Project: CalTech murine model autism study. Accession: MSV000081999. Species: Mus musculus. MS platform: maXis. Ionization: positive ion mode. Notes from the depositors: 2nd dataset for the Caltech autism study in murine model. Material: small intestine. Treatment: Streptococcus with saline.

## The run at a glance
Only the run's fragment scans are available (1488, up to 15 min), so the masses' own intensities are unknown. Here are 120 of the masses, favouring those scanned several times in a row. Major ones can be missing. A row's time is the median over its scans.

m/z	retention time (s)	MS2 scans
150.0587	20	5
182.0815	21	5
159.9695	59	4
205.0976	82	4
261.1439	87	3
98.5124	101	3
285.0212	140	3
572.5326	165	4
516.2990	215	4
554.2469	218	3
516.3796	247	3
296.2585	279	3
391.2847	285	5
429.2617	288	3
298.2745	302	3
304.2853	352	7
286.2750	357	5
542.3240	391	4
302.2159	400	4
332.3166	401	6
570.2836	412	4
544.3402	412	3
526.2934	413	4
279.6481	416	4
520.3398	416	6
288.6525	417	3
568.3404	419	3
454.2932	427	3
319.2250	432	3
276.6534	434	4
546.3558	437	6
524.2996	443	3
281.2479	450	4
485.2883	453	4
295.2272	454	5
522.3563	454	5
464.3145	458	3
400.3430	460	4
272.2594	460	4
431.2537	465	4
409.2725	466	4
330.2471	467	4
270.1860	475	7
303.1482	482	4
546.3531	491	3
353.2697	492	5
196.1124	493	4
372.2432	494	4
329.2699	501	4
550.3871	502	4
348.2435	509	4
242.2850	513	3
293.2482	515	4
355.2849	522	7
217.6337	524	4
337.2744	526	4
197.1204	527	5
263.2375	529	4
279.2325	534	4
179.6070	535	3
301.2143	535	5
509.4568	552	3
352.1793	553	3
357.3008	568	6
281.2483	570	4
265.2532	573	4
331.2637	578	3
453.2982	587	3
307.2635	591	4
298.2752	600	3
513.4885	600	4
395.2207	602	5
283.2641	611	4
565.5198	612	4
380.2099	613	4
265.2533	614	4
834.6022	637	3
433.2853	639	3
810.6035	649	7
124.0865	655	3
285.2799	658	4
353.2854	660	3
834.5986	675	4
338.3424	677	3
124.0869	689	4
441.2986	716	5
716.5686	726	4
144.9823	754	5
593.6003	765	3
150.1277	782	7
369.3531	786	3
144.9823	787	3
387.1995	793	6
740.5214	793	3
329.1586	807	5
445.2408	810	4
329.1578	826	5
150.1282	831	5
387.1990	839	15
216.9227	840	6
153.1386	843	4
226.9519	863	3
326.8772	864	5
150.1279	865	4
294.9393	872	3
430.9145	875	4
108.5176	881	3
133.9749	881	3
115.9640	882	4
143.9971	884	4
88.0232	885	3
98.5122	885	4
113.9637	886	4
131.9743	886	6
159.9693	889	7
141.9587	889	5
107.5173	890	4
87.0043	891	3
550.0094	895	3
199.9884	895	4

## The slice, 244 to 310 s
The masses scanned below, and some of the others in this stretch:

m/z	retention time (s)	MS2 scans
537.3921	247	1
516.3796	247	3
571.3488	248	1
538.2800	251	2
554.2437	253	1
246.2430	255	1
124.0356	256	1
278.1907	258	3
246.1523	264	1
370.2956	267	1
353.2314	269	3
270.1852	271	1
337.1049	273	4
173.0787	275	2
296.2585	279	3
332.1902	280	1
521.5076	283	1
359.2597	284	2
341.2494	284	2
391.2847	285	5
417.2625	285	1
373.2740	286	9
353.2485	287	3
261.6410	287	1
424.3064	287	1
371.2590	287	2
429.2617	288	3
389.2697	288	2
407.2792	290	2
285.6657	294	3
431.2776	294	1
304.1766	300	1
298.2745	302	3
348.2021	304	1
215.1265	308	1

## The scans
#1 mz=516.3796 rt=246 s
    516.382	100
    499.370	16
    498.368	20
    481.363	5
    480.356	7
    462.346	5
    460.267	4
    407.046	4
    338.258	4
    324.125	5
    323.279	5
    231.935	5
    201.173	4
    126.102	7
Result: Composition C30H50N3O4+; not identified further. This scan alone may not settle the call.

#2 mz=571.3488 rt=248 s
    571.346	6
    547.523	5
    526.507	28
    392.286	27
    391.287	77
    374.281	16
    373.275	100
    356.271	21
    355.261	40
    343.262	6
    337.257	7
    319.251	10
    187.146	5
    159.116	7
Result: By mass alone: 159.116 C12H15+.

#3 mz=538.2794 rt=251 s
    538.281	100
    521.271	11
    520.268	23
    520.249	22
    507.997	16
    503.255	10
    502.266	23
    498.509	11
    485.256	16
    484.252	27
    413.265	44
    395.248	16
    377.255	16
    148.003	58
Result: Composition C26H45NNaO7S+; not identified further. This scan alone may not settle the call.

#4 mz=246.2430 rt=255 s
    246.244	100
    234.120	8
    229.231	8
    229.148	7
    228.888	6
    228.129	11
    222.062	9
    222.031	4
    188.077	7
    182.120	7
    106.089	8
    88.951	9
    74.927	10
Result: Best ion formula, uncertain: C14H32NO2+. This scan alone may not settle the call.

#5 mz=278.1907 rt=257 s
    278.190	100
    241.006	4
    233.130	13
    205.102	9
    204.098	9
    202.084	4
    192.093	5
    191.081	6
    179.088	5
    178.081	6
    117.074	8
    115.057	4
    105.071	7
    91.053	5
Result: Composition C20H24N+; not identified further.

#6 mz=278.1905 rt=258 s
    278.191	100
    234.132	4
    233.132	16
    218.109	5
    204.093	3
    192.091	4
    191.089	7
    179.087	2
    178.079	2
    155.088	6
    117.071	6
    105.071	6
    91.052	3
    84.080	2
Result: Composition C20H24N+; not identified further. This scan alone may not settle the call. Estimated probability 0.98.
Annotated peaks:
- 84.080: C5H10N+
- 105.071: C8H9+
- 117.071: C9H9+
- 178.079: C14H10+•
- 204.093: C16H12+•
- 218.109: C17H14+•
- 233.132: C18H17+
- 278.191: C20H24N+ precursor

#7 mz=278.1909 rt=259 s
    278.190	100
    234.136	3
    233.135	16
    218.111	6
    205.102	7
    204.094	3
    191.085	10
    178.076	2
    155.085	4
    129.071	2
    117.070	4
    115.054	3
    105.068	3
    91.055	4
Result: Composition C20H24N+; not identified further. This scan alone may not settle the call. Estimated probability 0.98.
Annotated peaks:
- 91.055: C7H7+
- 115.054: C9H7+
- 117.070: C9H9+
- 129.071: C10H9+
- 155.085: C12H11+
- 191.085: C15H11+
- 204.094: C16H12+•
- 205.102: C16H13+
- 278.190: C20H24N+ precursor

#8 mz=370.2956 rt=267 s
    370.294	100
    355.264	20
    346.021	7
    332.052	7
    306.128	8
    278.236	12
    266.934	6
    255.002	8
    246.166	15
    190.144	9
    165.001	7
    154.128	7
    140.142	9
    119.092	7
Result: Best ion formula, uncertain: C21H40NO4+.

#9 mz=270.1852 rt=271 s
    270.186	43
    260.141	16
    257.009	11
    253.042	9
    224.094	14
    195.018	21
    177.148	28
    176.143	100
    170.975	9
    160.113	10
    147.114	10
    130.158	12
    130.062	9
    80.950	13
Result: Composition C18H24NO+; not identified further. This scan alone may not settle the call.

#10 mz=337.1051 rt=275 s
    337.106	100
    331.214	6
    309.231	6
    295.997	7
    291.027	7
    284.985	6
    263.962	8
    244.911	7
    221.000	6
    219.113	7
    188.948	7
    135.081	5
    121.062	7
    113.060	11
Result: Best ion formula, uncertain: C18H18NaO5+.

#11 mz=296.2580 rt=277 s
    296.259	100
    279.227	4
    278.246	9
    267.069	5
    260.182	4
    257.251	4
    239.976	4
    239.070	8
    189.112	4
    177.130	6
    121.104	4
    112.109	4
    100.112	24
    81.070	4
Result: Best ion formula, uncertain: C18H34NO2+.

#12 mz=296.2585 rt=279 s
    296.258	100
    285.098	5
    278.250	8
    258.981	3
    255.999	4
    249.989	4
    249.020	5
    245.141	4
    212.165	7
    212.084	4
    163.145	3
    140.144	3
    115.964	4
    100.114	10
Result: Best ion formula, uncertain: C18H34NO2+.

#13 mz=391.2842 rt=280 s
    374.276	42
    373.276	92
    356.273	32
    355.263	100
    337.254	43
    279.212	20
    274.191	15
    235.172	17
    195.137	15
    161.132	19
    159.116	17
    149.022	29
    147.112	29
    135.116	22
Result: Composition C24H39O4+; not identified further.

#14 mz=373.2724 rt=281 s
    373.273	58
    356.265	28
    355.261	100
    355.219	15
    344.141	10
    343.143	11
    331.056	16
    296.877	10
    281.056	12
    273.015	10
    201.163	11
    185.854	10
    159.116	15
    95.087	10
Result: Best ion formula, uncertain: C22H38NaO3+.

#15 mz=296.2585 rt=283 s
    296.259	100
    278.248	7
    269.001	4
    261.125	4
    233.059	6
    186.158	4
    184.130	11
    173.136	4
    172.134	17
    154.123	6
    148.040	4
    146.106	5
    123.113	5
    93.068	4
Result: Composition C18H34NO2+; not identified further.

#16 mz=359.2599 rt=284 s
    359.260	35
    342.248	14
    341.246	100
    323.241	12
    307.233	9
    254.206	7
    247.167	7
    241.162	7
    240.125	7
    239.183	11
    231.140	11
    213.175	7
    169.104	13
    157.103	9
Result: Best ion formula, uncertain: C23H35O3+. Estimated probability 0.79.
Structure candidates for C23H38O5 [M+H-2H2O]+, most likely first:
- Norcholic acid, CC(CC(=O)O)C1CCC2C3C(O)CC4CC(O)CCC4(C)C3CC(O)C12C: 10%
- not listed: 90%
Annotated peaks:
- 341.246: C23H33O2+
- 359.260: C23H35O3+ precursor

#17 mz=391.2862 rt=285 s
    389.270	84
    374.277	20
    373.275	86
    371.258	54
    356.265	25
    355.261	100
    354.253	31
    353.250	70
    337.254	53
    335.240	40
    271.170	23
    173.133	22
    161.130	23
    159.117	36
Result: Composition C24H39O4+; not identified further. This scan alone may not settle the call.

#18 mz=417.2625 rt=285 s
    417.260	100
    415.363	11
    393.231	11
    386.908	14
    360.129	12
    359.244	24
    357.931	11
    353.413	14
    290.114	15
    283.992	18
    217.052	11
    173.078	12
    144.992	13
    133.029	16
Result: Best ion formula, uncertain: C23H38NaO5+. This ion alone may not settle the call. Much of the strong signal is not assigned to this ion.

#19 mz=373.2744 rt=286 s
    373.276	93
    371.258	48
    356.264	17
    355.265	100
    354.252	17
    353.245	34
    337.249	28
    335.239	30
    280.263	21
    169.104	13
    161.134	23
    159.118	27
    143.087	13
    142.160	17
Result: Composition C24H37O3+; not identified further.

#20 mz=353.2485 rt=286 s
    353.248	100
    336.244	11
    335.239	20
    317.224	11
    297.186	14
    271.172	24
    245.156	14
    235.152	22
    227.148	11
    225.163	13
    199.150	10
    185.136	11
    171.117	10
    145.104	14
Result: Best ion formula, uncertain: C24H33O2+. Possibly formed in the source.

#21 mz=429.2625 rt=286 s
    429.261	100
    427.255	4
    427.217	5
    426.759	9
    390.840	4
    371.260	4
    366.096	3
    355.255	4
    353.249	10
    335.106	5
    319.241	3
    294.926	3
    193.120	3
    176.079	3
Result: Composition C24H38NaO5+; not identified further. This ion alone may not settle the call.

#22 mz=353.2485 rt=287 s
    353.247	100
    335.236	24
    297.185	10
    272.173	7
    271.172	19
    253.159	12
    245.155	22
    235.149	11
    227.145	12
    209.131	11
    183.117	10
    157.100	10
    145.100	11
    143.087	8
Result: Composition C24H33O2+; not identified further.

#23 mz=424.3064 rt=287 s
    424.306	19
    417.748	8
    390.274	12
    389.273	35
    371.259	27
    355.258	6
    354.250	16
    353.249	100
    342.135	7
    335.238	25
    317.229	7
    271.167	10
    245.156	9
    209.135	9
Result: Best ion formula, uncertain: C24H42NO5+. This ion alone may not settle the call. Estimated probability 0.73.
Annotated peaks:
- 335.238: C24H31O+
- 353.249: C24H33O2+
- 371.259: C24H35O3+
- 424.306: C24H42NO5+ precursor

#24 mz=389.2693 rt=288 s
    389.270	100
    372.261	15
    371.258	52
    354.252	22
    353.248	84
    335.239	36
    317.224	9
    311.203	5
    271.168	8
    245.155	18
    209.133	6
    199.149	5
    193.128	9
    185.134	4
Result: Likely 7-Ketodeoxycholic acid, CC(CCC(=O)O)C1CCC2C3C(=O)CC4CC(O)CCC4(C)C3CC(O)C12C (C24H38O5, [M+H-H2O]+). Estimated probability 0.71.
Structure candidates, most likely first:
- 7-Ketodeoxycholic acid, CC(CCC(=O)O)C1CCC2C3C(=O)CC4CC(O)CCC4(C)C3CC(O)C12C as [M+H-H2O]+: 71%
- CC(CCC(=O)O)C1CCC2C3=CCC4CC(O)CCC4(C)C3=CC(O)C21C as [M+H]+: 4%
- not listed: 25%
Annotated peaks:
- 209.133: C16H17+
- 245.155: C16H21O2+
- 335.239: C24H31O+
- 353.248: C24H33O2+
- 371.258: C24H35O3+
- 389.270: C24H37O4+ precursor

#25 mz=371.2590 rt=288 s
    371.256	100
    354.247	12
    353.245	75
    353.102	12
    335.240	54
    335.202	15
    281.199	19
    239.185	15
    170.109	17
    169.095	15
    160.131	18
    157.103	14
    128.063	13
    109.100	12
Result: Elutes with scan 24, and the two masses fit one molecule, C24H38O5, as [M+H-H2O]+ there and [M+H-2H2O]+ here. Without that clue: Unassigned.

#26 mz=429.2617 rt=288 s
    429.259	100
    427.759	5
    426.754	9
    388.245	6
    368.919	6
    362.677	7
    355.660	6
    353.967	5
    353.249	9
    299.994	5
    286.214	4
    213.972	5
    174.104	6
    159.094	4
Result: Composition C24H38NaO5+; not identified further. This ion alone may not settle the call.

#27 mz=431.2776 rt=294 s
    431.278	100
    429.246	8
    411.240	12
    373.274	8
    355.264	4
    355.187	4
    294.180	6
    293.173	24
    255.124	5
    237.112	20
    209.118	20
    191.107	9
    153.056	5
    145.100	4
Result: Best ion formula, uncertain: C24H40NaO5+. Estimated probability 0.55.
Annotated peaks:
- 191.107: C12H15O2+
- 209.118: C12H17O3+
- 237.112: C13H17O4+
- 255.124: C13H19O5+
- 293.173: C15H26NaO4+
- 355.264: C24H35O2+
- 373.274: C24H37O3+
- 431.278: C24H40NaO5+ precursor

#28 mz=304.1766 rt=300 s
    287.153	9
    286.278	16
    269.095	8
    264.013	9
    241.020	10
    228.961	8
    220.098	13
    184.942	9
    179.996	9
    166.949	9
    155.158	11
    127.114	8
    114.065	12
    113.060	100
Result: Best ion formula, uncertain: C14H26NO6+. This scan alone may not settle the call. Estimated probability 0.71.
Structure candidates for C14H22O6 [M+NH4]+, most likely first:
- C=C(C)C(=O)OCCOCCOCCOC(=O)C(=C)C: 27%
- not listed: 73%
Annotated peaks:
- 113.060: C6H9O2+
- 220.098: C12H14NO3+

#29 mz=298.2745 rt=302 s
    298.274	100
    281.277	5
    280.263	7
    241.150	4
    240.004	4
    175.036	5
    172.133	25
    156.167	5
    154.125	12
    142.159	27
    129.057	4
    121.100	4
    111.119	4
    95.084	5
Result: Composition C18H36NO2+; not identified further.

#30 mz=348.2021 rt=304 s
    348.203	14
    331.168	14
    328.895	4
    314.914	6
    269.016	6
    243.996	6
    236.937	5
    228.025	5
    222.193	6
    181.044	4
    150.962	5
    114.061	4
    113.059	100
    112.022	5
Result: Best ion formula, uncertain: C16H30NO7+. Estimated probability 0.58.
Annotated peaks:
- 113.059: C6H9O2+
- 348.203: C16H30NO7+ precursor

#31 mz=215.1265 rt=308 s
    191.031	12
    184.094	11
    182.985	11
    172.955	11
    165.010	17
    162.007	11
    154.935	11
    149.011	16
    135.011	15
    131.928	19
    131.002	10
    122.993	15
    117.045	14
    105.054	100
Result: By mass alone: 105.054 C4H9O3+.

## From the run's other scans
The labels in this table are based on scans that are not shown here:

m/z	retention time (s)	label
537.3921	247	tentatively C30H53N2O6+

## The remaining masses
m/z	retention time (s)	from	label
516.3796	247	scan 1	probably C30H50N3O4+
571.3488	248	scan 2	unlabelled
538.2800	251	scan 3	probably C26H45NNaO7S+
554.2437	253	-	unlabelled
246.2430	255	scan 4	tentatively C14H32NO2+
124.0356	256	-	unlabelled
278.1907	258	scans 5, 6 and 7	probably C20H24N+
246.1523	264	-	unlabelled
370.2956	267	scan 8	tentatively C21H40NO4+
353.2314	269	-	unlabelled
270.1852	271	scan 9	probably C18H24NO+
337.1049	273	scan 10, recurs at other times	tentatively C18H18NaO5+ (perhaps background, or a peak's tail)
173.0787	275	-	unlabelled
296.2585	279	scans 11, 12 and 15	tentatively C18H34NO2+
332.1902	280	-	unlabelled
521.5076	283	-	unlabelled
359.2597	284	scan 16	tentatively C23H35O3+
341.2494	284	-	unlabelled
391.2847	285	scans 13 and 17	probably C24H39O4+
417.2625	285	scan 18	tentatively C23H38NaO5+ (the spectrum may be mixed)
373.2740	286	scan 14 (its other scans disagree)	tentatively C22H38NaO3+
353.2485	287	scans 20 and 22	tentatively C24H33O2+
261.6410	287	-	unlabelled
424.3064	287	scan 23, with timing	probably [M+NH4]+ of the molecule that gives 389.2697 (likely 7-Ketodeoxycholic acid)
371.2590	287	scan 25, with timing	probably [M+H-2H2O]+ of the molecule that gives 389.2697 (likely 7-Ketodeoxycholic acid)
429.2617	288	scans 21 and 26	probably C24H38NaO5+
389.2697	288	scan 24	likely 7-Ketodeoxycholic acid, C24H38O5 [M+H-H2O]+
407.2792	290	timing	probably [M+H]+ of the molecule that gives 389.2697 (likely 7-Ketodeoxycholic acid)
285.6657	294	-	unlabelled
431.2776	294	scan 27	tentatively C24H40NaO5+
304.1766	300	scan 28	tentatively C14H26NO6+
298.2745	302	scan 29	probably C18H36NO2+
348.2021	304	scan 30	tentatively C16H30NO7+
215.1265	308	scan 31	unlabelled

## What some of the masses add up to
- At 288 s, 4 masses probably come from one molecule, likely 7-Ketodeoxycholic acid (C24H38O5): 389.2697 [M+H-H2O]+, 407.2792 [M+H]+, 424.3064 [M+NH4]+ and 371.2590 [M+H-2H2O]+.